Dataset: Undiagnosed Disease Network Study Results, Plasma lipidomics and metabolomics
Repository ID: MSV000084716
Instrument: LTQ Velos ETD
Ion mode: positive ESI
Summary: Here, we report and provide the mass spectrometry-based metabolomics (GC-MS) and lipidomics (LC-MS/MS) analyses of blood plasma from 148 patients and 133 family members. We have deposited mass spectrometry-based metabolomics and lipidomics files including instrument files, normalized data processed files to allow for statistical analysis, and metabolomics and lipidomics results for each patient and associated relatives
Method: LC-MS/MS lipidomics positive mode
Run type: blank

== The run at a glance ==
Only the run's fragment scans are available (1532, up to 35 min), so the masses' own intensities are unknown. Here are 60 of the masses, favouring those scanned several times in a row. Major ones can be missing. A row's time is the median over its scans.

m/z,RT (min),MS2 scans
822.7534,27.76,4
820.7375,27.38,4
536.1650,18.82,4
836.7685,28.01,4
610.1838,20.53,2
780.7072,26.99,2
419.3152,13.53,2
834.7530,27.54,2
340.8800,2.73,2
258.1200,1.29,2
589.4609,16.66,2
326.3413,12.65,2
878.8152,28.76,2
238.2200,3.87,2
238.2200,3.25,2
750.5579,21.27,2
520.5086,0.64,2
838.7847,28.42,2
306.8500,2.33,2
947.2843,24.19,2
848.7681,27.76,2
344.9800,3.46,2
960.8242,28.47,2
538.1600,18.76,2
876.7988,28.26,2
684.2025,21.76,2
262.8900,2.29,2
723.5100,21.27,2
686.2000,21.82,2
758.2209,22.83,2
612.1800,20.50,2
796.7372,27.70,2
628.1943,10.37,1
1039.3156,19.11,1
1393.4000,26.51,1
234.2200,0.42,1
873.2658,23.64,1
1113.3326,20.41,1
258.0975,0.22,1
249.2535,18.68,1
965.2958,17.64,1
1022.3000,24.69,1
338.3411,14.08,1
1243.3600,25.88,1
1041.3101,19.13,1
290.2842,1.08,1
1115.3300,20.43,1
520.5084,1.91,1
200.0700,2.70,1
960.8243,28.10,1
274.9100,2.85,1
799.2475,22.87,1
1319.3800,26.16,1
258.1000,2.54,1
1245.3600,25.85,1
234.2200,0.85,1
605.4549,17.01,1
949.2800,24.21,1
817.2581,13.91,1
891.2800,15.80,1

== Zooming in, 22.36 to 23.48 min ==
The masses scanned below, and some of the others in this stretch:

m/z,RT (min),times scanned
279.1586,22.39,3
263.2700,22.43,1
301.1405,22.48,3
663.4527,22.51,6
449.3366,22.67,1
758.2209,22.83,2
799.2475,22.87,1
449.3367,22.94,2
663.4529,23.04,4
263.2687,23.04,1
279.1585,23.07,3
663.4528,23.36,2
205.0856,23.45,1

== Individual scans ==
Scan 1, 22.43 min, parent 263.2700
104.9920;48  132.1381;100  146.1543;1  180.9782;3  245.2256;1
Best ion formula, uncertain: C14H35N2O2+. This scan alone may not settle the call.
Fragment ions:
132.1381: C7H18NO+

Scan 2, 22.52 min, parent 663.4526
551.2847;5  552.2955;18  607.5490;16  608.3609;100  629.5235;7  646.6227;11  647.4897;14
Composition C42H64O4P+; not identified further. This scan alone may not settle the call. Much of the strong signal is not assigned to this ion.

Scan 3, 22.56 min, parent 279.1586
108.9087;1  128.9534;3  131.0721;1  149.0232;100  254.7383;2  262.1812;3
C16H23O4+; most likely C16H22O4 as [M+H]+. No structure assigned. Likely class: Benzene and substituted derivatives.
Fragment ions:
149.0232: C8H5O3+

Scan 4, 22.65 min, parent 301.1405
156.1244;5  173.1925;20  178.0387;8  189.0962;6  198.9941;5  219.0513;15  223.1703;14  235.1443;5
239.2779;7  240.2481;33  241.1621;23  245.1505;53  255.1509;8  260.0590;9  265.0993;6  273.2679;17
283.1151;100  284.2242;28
Best ion formula, uncertain: C16H22NaO4+. Much of the strong signal is not assigned to this ion.

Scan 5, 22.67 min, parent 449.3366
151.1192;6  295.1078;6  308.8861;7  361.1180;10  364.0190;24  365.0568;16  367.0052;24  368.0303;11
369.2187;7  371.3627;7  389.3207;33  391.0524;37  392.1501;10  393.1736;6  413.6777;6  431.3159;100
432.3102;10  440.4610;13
Best ion formula, uncertain: C26H45N2O4+. Much of the strong signal is not assigned to this ion.

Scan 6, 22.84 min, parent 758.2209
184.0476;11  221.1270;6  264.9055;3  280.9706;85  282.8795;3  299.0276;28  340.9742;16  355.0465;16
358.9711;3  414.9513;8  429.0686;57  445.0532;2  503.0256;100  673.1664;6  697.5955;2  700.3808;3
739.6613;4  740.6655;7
Reads as siloxane background ion. This scan alone may not settle the call.

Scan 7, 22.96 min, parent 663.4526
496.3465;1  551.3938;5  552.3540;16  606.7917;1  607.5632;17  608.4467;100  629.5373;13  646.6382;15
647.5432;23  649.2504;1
Composition C42H64O4P+; not identified further. This scan alone may not settle the call. Much of the strong signal is not assigned to this ion.

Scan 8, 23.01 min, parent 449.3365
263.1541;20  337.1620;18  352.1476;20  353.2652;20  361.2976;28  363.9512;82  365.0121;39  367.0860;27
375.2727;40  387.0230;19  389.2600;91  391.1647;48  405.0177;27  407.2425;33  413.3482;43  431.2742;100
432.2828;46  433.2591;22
Best ion formula, uncertain: C26H45N2O4+. This scan alone may not settle the call. Much of the strong signal is not assigned to this ion.

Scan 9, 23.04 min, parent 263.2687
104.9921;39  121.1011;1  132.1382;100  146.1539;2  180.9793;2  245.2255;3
Best ion formula, uncertain: C14H35N2O2+. This scan alone may not settle the call.
Fragment ions:
132.1382: C7H18NO+

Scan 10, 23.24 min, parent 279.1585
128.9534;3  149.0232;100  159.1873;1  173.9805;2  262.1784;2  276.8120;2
C16H23O4+; most likely C16H22O4 as [M+H]+. No structure assigned. Likely class: Benzene and substituted derivatives.
Fragment ions:
149.0232: C8H5O3+

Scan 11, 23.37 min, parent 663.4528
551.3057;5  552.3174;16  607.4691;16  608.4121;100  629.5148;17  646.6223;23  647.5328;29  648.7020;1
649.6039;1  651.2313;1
Composition C42H64O4P+; not identified further. This scan alone may not settle the call.

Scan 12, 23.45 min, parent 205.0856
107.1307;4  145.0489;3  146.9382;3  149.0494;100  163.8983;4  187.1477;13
Best ion formula, uncertain: C12H13O3+. This scan alone may not settle the call. Much of the strong signal is not assigned to this ion.

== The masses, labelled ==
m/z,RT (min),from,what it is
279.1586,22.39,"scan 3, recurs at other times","probably C16H22O4 [M+H]+ (perhaps background, or a peak's tail)"
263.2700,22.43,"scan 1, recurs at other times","tentatively C14H35N2O2+ (perhaps background, or a peak's tail)"
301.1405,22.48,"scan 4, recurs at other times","tentatively C16H22NaO4+ (the spectrum may be mixed) (perhaps background, or a peak's tail)"
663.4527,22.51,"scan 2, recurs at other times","probably C42H64O4P+ (the spectrum may be mixed) (perhaps background, or a peak's tail)"
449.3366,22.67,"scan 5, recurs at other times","tentatively C26H45N2O4+ (the spectrum may be mixed) (perhaps background, or a peak's tail)"
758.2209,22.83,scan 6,probably a siloxane background ion
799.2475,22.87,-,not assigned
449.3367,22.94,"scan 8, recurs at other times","tentatively C26H45N2O4+ (the spectrum may be mixed) (perhaps background, or a peak's tail)"
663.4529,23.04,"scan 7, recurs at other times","probably C42H64O4P+ (the spectrum may be mixed) (perhaps background, or a peak's tail)"
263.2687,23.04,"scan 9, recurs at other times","tentatively C14H35N2O2+ (perhaps background, or a peak's tail)"
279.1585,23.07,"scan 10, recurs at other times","probably C16H22O4 [M+H]+ (perhaps background, or a peak's tail)"
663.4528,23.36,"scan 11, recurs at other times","probably C42H64O4P+ (perhaps background, or a peak's tail)"
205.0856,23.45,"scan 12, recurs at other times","tentatively C12H13O3+ (the spectrum may be mixed) (perhaps background, or a peak's tail)"